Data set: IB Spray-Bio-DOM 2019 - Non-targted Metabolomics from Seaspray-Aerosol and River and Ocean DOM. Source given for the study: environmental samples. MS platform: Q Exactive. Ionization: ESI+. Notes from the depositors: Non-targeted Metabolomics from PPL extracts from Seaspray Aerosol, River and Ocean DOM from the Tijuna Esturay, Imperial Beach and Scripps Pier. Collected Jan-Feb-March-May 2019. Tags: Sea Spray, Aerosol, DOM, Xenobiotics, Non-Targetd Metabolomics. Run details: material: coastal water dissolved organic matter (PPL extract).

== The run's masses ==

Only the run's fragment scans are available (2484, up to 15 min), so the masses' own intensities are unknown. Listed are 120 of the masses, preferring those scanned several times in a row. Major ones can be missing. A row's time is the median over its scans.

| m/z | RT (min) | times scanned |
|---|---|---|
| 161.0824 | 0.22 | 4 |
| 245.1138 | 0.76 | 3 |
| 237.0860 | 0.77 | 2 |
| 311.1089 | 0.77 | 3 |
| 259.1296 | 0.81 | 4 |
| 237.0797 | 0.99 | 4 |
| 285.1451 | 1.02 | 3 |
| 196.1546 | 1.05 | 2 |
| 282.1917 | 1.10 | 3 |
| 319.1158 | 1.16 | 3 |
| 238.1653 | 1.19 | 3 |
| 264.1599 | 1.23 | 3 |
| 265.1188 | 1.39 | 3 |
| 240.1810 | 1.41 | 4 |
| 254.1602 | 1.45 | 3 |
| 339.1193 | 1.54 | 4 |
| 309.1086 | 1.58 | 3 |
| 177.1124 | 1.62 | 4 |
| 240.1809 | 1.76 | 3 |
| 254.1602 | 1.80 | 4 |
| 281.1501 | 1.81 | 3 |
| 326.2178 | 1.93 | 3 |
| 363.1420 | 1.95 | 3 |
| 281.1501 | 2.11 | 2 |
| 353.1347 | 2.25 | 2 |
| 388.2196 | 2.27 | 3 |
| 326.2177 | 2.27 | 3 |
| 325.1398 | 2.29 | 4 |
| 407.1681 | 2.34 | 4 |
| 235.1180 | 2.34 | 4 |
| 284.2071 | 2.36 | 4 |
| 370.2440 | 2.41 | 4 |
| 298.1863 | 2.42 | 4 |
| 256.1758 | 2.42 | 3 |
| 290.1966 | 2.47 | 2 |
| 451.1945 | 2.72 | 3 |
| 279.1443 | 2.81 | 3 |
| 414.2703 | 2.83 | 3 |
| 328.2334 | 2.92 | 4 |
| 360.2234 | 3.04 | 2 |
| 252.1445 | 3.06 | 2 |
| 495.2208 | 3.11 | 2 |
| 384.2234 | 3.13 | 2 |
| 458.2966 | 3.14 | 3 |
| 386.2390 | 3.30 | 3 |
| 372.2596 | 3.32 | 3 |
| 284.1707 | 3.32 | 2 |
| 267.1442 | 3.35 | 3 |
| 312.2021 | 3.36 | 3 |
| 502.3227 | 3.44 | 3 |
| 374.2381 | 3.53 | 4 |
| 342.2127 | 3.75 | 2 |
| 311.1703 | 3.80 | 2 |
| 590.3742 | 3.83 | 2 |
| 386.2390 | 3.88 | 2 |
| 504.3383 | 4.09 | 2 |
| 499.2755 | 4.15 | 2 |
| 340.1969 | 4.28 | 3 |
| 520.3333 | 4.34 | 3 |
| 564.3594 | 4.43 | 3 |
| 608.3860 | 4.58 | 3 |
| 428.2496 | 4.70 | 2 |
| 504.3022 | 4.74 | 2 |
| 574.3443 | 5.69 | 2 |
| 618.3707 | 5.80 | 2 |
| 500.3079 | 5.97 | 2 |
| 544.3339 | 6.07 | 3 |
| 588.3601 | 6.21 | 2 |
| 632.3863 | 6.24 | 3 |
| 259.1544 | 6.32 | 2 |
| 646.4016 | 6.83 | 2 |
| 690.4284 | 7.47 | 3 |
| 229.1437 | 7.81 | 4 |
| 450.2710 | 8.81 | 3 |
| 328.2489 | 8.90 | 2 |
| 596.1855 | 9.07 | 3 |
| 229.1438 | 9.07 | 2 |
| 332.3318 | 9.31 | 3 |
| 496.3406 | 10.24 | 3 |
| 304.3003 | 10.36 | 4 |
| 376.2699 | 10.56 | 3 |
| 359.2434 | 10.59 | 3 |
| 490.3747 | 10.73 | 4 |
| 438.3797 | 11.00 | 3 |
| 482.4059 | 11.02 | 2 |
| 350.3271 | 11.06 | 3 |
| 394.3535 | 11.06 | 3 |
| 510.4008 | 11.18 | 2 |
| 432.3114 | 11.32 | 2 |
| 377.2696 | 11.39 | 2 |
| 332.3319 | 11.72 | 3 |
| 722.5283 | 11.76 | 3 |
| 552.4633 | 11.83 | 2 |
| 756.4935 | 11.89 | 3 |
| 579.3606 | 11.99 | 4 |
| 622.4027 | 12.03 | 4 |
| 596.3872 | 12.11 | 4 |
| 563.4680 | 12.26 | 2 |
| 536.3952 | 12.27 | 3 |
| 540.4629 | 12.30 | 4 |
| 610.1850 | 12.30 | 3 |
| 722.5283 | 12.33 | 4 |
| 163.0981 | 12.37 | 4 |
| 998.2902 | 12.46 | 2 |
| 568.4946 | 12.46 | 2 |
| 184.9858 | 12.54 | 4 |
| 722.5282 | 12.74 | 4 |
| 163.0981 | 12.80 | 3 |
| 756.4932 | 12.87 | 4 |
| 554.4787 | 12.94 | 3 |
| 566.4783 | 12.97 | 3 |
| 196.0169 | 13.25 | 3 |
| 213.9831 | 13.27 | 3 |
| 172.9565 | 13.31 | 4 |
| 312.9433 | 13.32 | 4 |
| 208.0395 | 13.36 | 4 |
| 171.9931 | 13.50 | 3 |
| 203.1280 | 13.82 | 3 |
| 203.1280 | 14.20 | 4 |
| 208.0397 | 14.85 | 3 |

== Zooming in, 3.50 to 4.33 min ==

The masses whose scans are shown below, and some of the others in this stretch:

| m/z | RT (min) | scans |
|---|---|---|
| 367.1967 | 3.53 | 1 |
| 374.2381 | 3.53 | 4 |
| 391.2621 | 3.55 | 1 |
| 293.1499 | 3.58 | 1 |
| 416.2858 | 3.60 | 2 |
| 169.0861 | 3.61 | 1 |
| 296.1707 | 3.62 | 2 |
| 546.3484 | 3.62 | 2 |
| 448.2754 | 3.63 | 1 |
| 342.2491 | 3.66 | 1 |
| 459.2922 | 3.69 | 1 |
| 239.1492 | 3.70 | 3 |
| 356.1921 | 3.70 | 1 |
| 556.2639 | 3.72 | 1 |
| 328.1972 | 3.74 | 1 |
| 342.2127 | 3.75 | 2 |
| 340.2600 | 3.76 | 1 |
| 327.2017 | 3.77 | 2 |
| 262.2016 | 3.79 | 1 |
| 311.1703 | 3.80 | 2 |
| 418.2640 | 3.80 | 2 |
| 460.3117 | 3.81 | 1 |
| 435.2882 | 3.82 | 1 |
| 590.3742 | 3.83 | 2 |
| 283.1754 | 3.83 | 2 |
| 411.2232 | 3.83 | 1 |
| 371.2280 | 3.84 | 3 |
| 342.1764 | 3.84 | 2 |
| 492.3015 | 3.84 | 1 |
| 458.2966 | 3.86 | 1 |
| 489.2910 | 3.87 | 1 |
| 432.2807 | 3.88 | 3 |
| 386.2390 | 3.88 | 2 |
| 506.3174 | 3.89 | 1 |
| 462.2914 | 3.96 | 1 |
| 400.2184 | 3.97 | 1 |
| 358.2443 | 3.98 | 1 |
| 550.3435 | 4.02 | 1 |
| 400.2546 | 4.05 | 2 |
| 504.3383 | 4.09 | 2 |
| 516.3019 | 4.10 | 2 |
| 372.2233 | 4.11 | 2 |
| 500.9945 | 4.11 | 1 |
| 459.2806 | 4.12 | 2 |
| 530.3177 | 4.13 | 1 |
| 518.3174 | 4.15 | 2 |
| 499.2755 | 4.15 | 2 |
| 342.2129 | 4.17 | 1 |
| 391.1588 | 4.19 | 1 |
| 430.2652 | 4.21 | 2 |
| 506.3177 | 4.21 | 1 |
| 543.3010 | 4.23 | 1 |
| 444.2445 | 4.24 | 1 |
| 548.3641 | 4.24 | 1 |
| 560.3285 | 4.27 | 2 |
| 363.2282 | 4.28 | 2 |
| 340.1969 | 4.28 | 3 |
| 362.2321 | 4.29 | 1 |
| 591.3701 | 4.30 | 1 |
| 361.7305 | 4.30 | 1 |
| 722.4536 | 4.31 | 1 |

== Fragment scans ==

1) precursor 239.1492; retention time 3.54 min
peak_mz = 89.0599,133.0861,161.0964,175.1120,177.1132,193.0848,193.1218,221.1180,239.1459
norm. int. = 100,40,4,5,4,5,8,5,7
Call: Tentatively pentaethylene glycol, OCCOCCOCCOCCOCCO (C10H22O6, [M+H]+). Confidence 0.66. Class: Organooxygen compounds.
Annotated peaks:
  89.0599: C4H9O2+ (loss of C6H14O4)
  177.1132: C8H17O4+ (loss of C2H6O2)
Possible structures for C10H22O6 [M+H]+ (probability):
  pentaethylene glycol, OCCOCCOCCOCCOCCO: 0.66
  none of these: 0.34

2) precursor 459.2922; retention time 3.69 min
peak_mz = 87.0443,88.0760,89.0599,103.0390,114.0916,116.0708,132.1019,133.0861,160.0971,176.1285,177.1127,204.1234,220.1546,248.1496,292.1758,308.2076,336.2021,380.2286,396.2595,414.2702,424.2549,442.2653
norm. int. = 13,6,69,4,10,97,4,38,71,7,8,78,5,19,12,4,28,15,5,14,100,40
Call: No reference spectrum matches. Candidate ion formulas, none certain: C19H43N2O10+, score 0.24. Precursor loses NH3 to 442.2653, H2O + NH3 to 424.2549, CH3NO to 414.2702. Small ions: 160.0971 C7H14NO3+, 116.0708 C5H10NO2+, 114.0916 C6H12NO+, 89.0599 C4H9O2+, 88.0760 C4H10NO+, 87.0443 C4H7O2+. Commonly read as 89.0599 (polyethylene glycol unit), though other structures fit.

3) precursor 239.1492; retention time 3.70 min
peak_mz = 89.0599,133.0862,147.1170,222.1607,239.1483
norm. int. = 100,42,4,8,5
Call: Tentatively pentaethylene glycol, OCCOCCOCCOCCOCCO (C10H22O6, [M+H]+). Confidence 0.66.
Annotated peaks:
  89.0599: C4H9O2+ (loss of C6H14O4)
  239.1483: precursor
Possible structures for C10H22O6 [M+H]+ (probability):
  pentaethylene glycol, OCCOCCOCCOCCOCCO: 0.66
  none of these: 0.34

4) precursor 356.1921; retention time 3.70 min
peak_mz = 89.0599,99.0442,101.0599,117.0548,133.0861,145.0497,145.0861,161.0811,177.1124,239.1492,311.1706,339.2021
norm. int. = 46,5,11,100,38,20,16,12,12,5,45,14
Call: Tentative composition C14H30NO9+. Confidence 0.52.
Annotated peaks:
  89.0599: C4H9O2+
  99.0442: C5H7O2+
  101.0599: C5H9O2+
  117.0548: C5H9O3+
  145.0497: C6H9O4+
  145.0861: C7H13O3+
  161.0811: C7H13O4+ (loss of C7H17NO5)
  177.1124: C8H17O4+ (loss of C6H13NO5)
  239.1492: C10H23O6+ (loss of C4H7NO3)
  311.1706: C13H27O8+ (loss of CH3NO)

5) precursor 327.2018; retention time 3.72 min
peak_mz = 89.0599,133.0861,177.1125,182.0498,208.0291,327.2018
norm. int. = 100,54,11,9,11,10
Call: Tentatively heptaethylene glycol, OCCOCCOCCOCCOCCOCCOCCO or a related isomer (C14H30O8, [M+H]+). Confidence 0.69.
Annotated peaks:
  89.0599: C4H9O2+
  177.1125: C8H17O4+ (loss of C6H14O4)
  327.2018: precursor
Possible structures for C14H30O8 [M+H]+ (probability):
  heptaethylene glycol, OCCOCCOCCOCCOCCOCCOCCO: 0.14
  none of these: 0.86

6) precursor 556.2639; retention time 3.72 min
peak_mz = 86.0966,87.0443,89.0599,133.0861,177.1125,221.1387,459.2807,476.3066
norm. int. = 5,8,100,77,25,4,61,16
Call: Tentatively O=S(=O)(O)OCCOCCOCCOCCOCCOCCOCCOCCOCCOCCO (C20H42O14S, [M+NH4]+). Confidence 0.65.
Annotated peaks:
  87.0443: C4H7O2+
  89.0599: C4H9O2+
  177.1125: C8H17O4+
  221.1387: C10H21O5+
  459.2807: C20H43O11+ (loss of H3NO3S)
Possible structures for C20H42O14S [M+NH4]+ (probability):
  O=S(=O)(O)OCCOCCOCCOCCOCCOCCOCCOCCOCCOCCO: 0.65
  none of these: 0.35

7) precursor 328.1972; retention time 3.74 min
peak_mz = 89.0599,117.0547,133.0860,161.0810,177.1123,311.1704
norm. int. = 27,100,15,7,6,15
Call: Likely COC(=O)COCCOCCOCCOCCOCCO (C13H26O8, [M+NH4]+). Confidence 0.73. Class: Carboxylic acids and derivatives.
Annotated peaks:
  89.0599: C4H9O2+ from *CCOCCO
  117.0547: C5H9O3+
  161.0810: C7H13O4+
  177.1123: C8H17O4+ from *CCOCCOCCOCCO
  311.1704: C13H27O8+ (loss of NH3)
Possible structures for C13H26O8 [M+NH4]+ (probability):
  COC(=O)COCCOCCOCCOCCOCCO: 0.73
  none of these: 0.27

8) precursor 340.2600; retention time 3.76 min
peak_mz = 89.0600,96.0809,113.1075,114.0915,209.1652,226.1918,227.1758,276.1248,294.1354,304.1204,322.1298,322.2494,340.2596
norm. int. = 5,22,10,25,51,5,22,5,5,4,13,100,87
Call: Tentatively O=C1CCCCCNC(=O)CCCCCNC(=O)CCCCCN1 (C18H33N3O3, [M+H]+). Confidence 0.67. Class: Lactams.
Annotated peaks:
  96.0809: C6H10N+
  113.1075: C6H13N2+
  114.0915: C6H12NO+
  209.1652: C12H21N2O+ (loss of C6H13NO2)
  226.1918: C12H24N3O+ (loss of C6H10O2)
  227.1758: C12H23N2O2+ (loss of C6H11NO)
  322.2494: C18H32N3O2+ (loss of H2O)
  340.2596: precursor
Possible structures (probability):
  O=C1CCCCCNC(=O)CCCCCNC(=O)CCCCCN1 as [M+H]+: 0.67
  6-[6-(6-aminohexanoylamino)hexanoylamino]hexanoic acid, NCCCCCC(=O)NCCCCCC(=O)NCCCCCC(=O)O as [M+H-H2O]+: 0.03
  none of these: 0.30

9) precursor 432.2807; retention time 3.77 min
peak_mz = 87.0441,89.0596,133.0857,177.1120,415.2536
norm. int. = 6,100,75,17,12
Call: Likely Nonaethylene glycol, OCCOCCOCCOCCOCCOCCOCCOCCOCCO (C18H38O10, [M+NH4]+). Confidence 0.72.
Annotated peaks:
  87.0441: C4H7O2+
  89.0596: C4H9O2+ from *CCOCCO
  177.1120: C8H17O4+ from *CCOCCOCCOCCO
  415.2536: C18H39O10+ (loss of NH3)
Possible structures for C18H38O10 [M+NH4]+ (probability):
  Nonaethylene glycol, OCCOCCOCCOCCOCCOCCOCCOCCOCCO: 0.72
  none of these: 0.28

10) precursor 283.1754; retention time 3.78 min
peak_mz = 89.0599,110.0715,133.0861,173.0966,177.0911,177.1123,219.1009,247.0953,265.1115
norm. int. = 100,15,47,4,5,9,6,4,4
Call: Tentatively Hexaethylene glycol, OCCOCCOCCOCCOCCOCCO (C12H26O7, [M+H]+). Confidence 0.67. Class: Organooxygen compounds.
Annotated peaks:
  89.0599: C4H9O2+ (loss of C8H18O5)
  177.1123: C8H17O4+ (loss of C4H10O3)
Possible structures for C12H26O7 [M+H]+ (probability):
  Hexaethylene glycol, OCCOCCOCCOCCOCCOCCO: 0.67
  none of these: 0.33

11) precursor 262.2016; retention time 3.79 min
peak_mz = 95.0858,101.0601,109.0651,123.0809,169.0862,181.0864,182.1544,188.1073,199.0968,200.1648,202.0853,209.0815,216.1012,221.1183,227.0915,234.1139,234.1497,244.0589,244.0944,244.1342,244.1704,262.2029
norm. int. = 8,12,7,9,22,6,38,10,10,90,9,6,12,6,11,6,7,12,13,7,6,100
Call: C13H28NO4+; most likely C13H27NO4 as [M+H]+. No structure assigned. Confidence 0.84.
Annotated peaks:
  95.0858: C7H11+
  101.0601: C5H9O2+ (loss of C8H19NO2)
  109.0651: C7H9O+
  123.0809: C8H11O+
  182.1544: C11H20NO+
  200.1648: C11H22NO2+ (loss of C2H6O2)
  262.2029: precursor

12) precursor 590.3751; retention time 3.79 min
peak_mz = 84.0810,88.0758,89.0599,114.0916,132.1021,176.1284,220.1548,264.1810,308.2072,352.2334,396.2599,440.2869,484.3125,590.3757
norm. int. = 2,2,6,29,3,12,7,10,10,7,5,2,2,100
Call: Tentative composition C26H56NO13+. Confidence 0.53.
Annotated peaks:
  84.0810: C5H10N+
  88.0758: C4H10NO+
  89.0599: C4H9O2+
  114.0916: C6H12NO+
  132.1021: C6H14NO2+
  176.1284: C8H18NO3+
  220.1548: C10H22NO4+
  264.1810: C12H26NO5+
  308.2072: C14H30NO6+
  352.2334: C16H34NO7+
  396.2599: C18H38NO8+ (loss of C8H18O5)
  440.2869: C20H42NO9+ (loss of C6H14O4)
  484.3125: C22H46NO10+ (loss of C4H10O3)
  590.3757: precursor
Possible structures for C26H55NO13 [M+H]+ (probability):
  OCCOCCOCCOCCOCCOCCNCCOCCOCCOCCOCCOCCOCCO: 0.06
  NCCOCCOCCOCCOCCOCCOCCOCCOCCOCCOCCOCCOCCO: 0.05
  none of these: 0.89

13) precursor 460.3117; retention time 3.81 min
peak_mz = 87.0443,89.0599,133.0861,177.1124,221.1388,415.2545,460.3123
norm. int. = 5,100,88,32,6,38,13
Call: Tentatively PEG-10EO, CCOCCOCCOCCOCCOCCOCCOCCOCCOCCO (C20H42O10, [M+NH4]+). Confidence 0.55.
Annotated peaks:
  87.0443: C4H7O2+
  89.0599: C4H9O2+
  177.1124: C8H17O4+
  221.1388: C10H21O5+
  415.2545: C18H39O10+ (loss of C2H7N)
  460.3123: precursor
Possible structures for C20H42O10 [M+NH4]+ (probability):
  PEG-10EO, CCOCCOCCOCCOCCOCCOCCOCCOCCOCCO: 0.55
  none of these: 0.45

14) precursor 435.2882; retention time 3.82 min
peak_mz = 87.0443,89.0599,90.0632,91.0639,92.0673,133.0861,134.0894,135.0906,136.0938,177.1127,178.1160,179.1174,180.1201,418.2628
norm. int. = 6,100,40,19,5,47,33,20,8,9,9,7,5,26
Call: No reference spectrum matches. No confident formula. Precursor loses NH3 to 418.2628. Small ions: 89.0599 C4H9O2+, 87.0443 C4H7O2+. Commonly read as 89.0599 (polyethylene glycol unit), though other structures fit.

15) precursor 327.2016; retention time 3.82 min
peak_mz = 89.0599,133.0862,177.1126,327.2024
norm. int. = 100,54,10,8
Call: [M+H]+ of C14H30O8; probably heptaethylene glycol, OCCOCCOCCOCCOCCOCCOCCO or a near isomer. Confidence 0.70.
Annotated peaks:
  89.0599: C4H9O2+
  177.1126: C8H17O4+ (loss of C6H14O4)
  327.2024: precursor
Possible structures for C14H30O8 [M+H]+ (probability):
  heptaethylene glycol, OCCOCCOCCOCCOCCOCCOCCO: 0.14
  none of these: 0.86

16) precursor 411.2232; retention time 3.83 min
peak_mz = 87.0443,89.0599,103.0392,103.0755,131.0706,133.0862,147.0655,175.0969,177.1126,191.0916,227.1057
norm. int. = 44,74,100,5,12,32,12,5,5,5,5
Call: C18H35O10+; most likely C18H34O10 as [M+H]+. No structure assigned. Confidence 0.89.
Annotated peaks:
  87.0443: C4H7O2+
  89.0599: C4H9O2+
  103.0392: C4H7O3+
  103.0755: C5H11O2+
  131.0706: C6H11O3+
  147.0655: C6H11O4+
  175.0969: C8H15O4+
  177.1126: C8H17O4+
  191.0916: C8H15O5+
Possible structures for C18H34O10 [M+H]+ (probability):
  O=C1COCCOCCOCCOCCOCCOCCOCCOCCO1 (in silico): 0.15
  none of these: 0.85

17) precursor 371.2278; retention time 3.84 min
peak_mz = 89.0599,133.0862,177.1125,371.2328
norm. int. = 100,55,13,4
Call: Tentatively Octaethylene glycol, OCCOCCOCCOCCOCCOCCOCCOCCO (C16H34O9, [M+H]+). Confidence 0.70. Class: Organooxygen compounds.
Annotated peaks:
  89.0599: C4H9O2+
  177.1125: C8H17O4+ (loss of C8H18O5)
Possible structures for C16H34O9 [M+H]+ (probability):
  Octaethylene glycol, OCCOCCOCCOCCOCCOCCOCCOCCO: 0.70
  none of these: 0.30

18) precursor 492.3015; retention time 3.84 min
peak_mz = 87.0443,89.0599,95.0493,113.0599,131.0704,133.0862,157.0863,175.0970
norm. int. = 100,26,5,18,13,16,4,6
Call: Tentatively OCCOCCOCCOCCOCCOOCCOCCOCCOCCOCCO or a related isomer (C20H42O12, [M+NH4]+). Confidence 0.52.
Annotated peaks:
  87.0443: C4H7O2+
  89.0599: C4H9O2+
  95.0493: C6H7O+
  113.0599: C6H9O2+
  131.0704: C6H11O3+
  157.0863: C8H13O3+
  175.0970: C8H15O4+
Possible structures for C20H42O12 [M+NH4]+ (probability):
  OCCOCCOCCOCCOCCOOCCOCCOCCOCCOCCO: 0.20
  none of these: 0.80

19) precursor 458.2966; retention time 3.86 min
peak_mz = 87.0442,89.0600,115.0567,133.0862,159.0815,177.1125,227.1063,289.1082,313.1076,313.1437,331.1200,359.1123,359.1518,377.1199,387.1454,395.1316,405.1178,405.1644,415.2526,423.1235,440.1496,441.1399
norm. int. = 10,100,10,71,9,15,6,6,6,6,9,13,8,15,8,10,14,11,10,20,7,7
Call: Tentative composition C20H44NO10+. Confidence 0.54.
Annotated peaks:
  87.0442: C4H7O2+
  89.0600: C4H9O2+
  159.0815: C11H11O+
  177.1125: C8H17O4+
  227.1063: C15H15O2+

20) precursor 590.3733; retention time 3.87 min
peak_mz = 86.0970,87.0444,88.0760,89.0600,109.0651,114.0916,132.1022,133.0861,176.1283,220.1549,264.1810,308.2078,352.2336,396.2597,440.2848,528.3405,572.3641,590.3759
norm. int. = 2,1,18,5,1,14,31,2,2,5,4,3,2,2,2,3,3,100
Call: Tentative composition C26H56NO13+. This spectrum alone may not be enough to confirm it. Confidence 0.54.
Annotated peaks:
  87.0444: C4H7O2+
  89.0600: C4H9O2+
  109.0651: C7H9O+
  176.1283: C8H18NO3+
  220.1549: C10H22NO4+
  264.1810: C12H26NO5+
  308.2078: C14H30NO6+
  352.2336: C16H34NO7+
  396.2597: C18H38NO8+ (loss of C8H18O5)
  572.3641: C26H54NO12+ (loss of H2O)
  590.3759: precursor

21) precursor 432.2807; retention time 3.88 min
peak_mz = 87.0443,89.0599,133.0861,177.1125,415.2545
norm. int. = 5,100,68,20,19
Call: Likely Nonaethylene glycol, OCCOCCOCCOCCOCCOCCOCCOCCOCCO (C18H38O10, [M+NH4]+). Confidence 0.72. Class: Organooxygen compounds.
Annotated peaks:
  87.0443: C4H7O2+
  89.0599: C4H9O2+ from *CCOCCO
  177.1125: C8H17O4+ from *CCOCCOCCOCCO
  415.2545: C18H39O10+ (loss of NH3)
Possible structures for C18H38O10 [M+NH4]+ (probability):
  Nonaethylene glycol, OCCOCCOCCOCCOCCOCCOCCOCCOCCO: 0.72
  none of these: 0.28

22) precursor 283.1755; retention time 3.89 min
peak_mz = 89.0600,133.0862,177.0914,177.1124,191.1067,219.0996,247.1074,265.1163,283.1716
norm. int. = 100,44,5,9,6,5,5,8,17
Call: Tentatively Hexaethylene glycol, OCCOCCOCCOCCOCCOCCO (C12H26O7, [M+H]+). Confidence 0.68.
Annotated peaks:
  89.0600: C4H9O2+ (loss of C8H18O5)
  177.1124: C8H17O4+ (loss of C4H10O3)
Possible structures for C12H26O7 [M+H]+ (probability):
  Hexaethylene glycol, OCCOCCOCCOCCOCCOCCO: 0.68
  none of these: 0.32

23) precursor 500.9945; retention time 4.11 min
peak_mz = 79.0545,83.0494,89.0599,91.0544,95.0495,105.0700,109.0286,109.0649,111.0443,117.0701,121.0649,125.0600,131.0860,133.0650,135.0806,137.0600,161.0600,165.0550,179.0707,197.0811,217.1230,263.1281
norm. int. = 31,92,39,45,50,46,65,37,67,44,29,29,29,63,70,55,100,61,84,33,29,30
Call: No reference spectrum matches. No confident formula. Small ions: 137.0600 C8H9O2+, 135.0806 C9H11O+, 131.0860 C10H11+, 125.0600 C7H9O2+, 121.0649 C8H9O+, 117.0701 C9H9+, 111.0443 C6H7O2+, 109.0649 C7H9O+, 109.0286 C6H5O2+, 105.0700 C8H9+, 95.0495 C6H7O+, 91.0544 C7H7+, 89.0599 C4H9O2+, 83.0494 C5H7O+, 79.0545 C6H7+. Commonly read as 91.0544 (benzyl or tropylium), 89.0599 (polyethylene glycol unit), though other structures fit.

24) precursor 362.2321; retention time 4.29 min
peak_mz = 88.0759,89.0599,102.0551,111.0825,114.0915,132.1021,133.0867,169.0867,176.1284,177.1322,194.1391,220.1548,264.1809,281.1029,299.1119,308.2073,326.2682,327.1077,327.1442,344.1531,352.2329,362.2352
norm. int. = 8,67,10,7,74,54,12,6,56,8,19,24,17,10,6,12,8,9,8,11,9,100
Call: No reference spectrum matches. No confident formula. Small ions: 169.0867 C9H13O3+, 132.1021 C6H14NO2+, 114.0915 C6H12NO+, 102.0551 C4H8NO2+, 89.0599 C4H9O2+, 88.0759 C4H10NO+. Commonly read as 89.0599 (polyethylene glycol unit), though other structures fit.

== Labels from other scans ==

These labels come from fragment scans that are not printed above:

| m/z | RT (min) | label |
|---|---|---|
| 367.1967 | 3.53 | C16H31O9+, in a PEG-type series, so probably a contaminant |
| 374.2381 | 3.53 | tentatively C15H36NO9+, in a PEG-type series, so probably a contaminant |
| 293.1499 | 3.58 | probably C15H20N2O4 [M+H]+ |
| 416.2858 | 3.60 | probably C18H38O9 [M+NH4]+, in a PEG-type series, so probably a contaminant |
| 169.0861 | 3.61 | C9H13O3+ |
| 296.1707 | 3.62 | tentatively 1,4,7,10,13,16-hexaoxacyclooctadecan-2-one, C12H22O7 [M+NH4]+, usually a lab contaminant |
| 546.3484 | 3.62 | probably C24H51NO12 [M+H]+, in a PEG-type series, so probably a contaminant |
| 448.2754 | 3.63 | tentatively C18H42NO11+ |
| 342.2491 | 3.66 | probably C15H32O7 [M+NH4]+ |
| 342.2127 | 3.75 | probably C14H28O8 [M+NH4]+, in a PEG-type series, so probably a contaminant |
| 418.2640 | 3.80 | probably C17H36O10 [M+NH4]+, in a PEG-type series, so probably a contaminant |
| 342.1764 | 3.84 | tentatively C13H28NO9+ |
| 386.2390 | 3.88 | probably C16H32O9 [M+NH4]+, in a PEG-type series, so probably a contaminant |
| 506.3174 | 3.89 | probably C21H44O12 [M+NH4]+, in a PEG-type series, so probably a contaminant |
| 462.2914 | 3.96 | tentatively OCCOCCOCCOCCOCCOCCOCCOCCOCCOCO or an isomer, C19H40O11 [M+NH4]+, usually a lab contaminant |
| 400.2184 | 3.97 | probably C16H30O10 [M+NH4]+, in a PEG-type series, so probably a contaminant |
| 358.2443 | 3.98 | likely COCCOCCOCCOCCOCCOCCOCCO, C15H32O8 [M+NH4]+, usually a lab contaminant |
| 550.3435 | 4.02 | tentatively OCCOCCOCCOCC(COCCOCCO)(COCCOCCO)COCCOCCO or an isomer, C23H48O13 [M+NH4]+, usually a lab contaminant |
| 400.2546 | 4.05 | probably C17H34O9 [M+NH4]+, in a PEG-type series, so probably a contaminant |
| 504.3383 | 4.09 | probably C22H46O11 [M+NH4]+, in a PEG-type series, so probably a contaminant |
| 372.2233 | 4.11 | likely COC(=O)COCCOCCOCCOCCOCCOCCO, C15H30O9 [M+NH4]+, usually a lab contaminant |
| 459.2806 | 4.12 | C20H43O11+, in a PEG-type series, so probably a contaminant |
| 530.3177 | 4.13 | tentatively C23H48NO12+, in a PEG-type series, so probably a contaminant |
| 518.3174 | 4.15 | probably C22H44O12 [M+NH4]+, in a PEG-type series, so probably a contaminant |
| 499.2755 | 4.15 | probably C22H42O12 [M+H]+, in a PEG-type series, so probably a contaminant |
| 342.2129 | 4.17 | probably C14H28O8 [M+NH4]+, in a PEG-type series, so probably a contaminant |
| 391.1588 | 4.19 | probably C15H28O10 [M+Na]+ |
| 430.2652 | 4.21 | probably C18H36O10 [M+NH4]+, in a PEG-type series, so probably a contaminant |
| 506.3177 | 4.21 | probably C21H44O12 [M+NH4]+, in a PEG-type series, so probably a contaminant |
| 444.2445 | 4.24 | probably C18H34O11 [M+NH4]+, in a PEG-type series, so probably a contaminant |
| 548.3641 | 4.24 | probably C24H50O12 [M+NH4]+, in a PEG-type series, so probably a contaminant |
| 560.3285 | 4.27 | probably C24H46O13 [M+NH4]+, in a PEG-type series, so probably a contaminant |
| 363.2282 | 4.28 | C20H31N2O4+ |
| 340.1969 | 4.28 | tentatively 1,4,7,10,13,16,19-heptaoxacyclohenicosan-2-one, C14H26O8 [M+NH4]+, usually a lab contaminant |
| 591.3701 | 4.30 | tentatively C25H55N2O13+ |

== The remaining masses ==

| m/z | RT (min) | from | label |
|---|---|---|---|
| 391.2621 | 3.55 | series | likely an ethoxylated polymer, in a series 44.026 Da apart in neutral mass |
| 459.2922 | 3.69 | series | likely an ethoxylated polymer, in a series 44.026 Da apart in neutral mass |
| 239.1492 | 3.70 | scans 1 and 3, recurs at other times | tentatively pentaethylene glycol, C10H22O6 [M+H]+, usually a lab contaminant (perhaps background, or a peak's tail) |
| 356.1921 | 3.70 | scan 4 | tentatively C14H30NO9+, in a PEG-type series, so probably a contaminant |
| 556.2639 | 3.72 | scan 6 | tentatively O=S(=O)(O)OCCOCCOCCOCCOCCOCCOCCOCCOCCOCCO, C20H42O14S [M+NH4]+, usually a lab contaminant |
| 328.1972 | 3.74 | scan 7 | likely COC(=O)COCCOCCOCCOCCOCCO, C13H26O8 [M+NH4]+, usually a lab contaminant |
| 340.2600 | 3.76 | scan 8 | tentatively O=C1CCCCCNC(=O)CCCCCNC(=O)CCCCCN1, C18H33N3O3 [M+H]+, usually a lab contaminant |
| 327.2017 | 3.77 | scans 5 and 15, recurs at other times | likely heptaethylene glycol or an isomer, C14H30O8 [M+H]+, usually a lab contaminant (perhaps background, or a peak's tail) |
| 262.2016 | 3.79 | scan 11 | probably C13H27NO4 [M+H]+ |
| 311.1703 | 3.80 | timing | probably [M+H]+ of the molecule that gives 328.1972 (likely COC(=O)COCCOCCOCCOCCOCCO), usually a lab contaminant |
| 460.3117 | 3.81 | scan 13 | tentatively PEG-10EO, C20H42O10 [M+NH4]+, usually a lab contaminant |
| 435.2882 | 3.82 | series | likely an ethoxylated polymer, in a series 44.026 Da apart in neutral mass |
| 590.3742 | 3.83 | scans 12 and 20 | tentatively C26H56NO13+, in a PEG-type series, so probably a contaminant |
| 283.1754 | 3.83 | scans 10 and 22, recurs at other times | tentatively Hexaethylene glycol, C12H26O7 [M+H]+, usually a lab contaminant (perhaps background, or a peak's tail) |
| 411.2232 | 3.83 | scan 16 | probably C18H34O10 [M+H]+, in a PEG-type series, so probably a contaminant |
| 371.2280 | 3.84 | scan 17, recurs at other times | tentatively Octaethylene glycol, C16H34O9 [M+H]+, usually a lab contaminant (perhaps background, or a peak's tail) |
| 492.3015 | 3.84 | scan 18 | tentatively OCCOCCOCCOCCOCCOOCCOCCOCCOCCOCCO or an isomer, C20H42O12 [M+NH4]+, usually a lab contaminant |
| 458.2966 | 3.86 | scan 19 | tentatively C20H44NO10+, in a PEG-type series, so probably a contaminant |
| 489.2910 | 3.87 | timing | probably [M+H]+ of the molecule that gives 506.3174 (C21H44O12), in a PEG-type series, so probably a contaminant |
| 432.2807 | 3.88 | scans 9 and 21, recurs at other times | likely Nonaethylene glycol, C18H38O10 [M+NH4]+, usually a lab contaminant (perhaps background, or a peak's tail) |
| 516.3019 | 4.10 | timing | probably [M+NH4]+ of the molecule that gives 499.2755 (C22H42O12), in a PEG-type series, so probably a contaminant |
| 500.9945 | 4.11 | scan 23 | unassigned |
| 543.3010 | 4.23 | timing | probably [M+H]+ of the molecule that gives 560.3285 (C24H46O13), in a PEG-type series, so probably a contaminant |
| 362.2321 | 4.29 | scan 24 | unassigned |
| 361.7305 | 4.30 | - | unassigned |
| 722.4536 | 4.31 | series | likely an ethoxylated polymer, in a series 44.026 Da apart in neutral mass |

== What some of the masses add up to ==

- At 3.74 min, 2 masses probably come from one molecule, likely COC(=O)COCCOCCOCCOCCOCCO (C13H26O8), usually a lab contaminant: 328.1972 [M+NH4]+ and 311.1703 [M+H]+.
- At 3.89 min, 2 masses probably come from one molecule, C21H44O12, in a PEG-type series, so probably a contaminant: 506.3174 [M+NH4]+ and 489.2910 [M+H]+.
- At 4.15 min, 2 masses probably come from one molecule, C22H42O12, in a PEG-type series, so probably a contaminant: 499.2755 [M+H]+ and 516.3019 [M+NH4]+.
- At 4.27 min, 2 masses probably come from one molecule, C24H46O13, in a PEG-type series, so probably a contaminant: 560.3285 [M+NH4]+ and 543.3010 [M+H]+.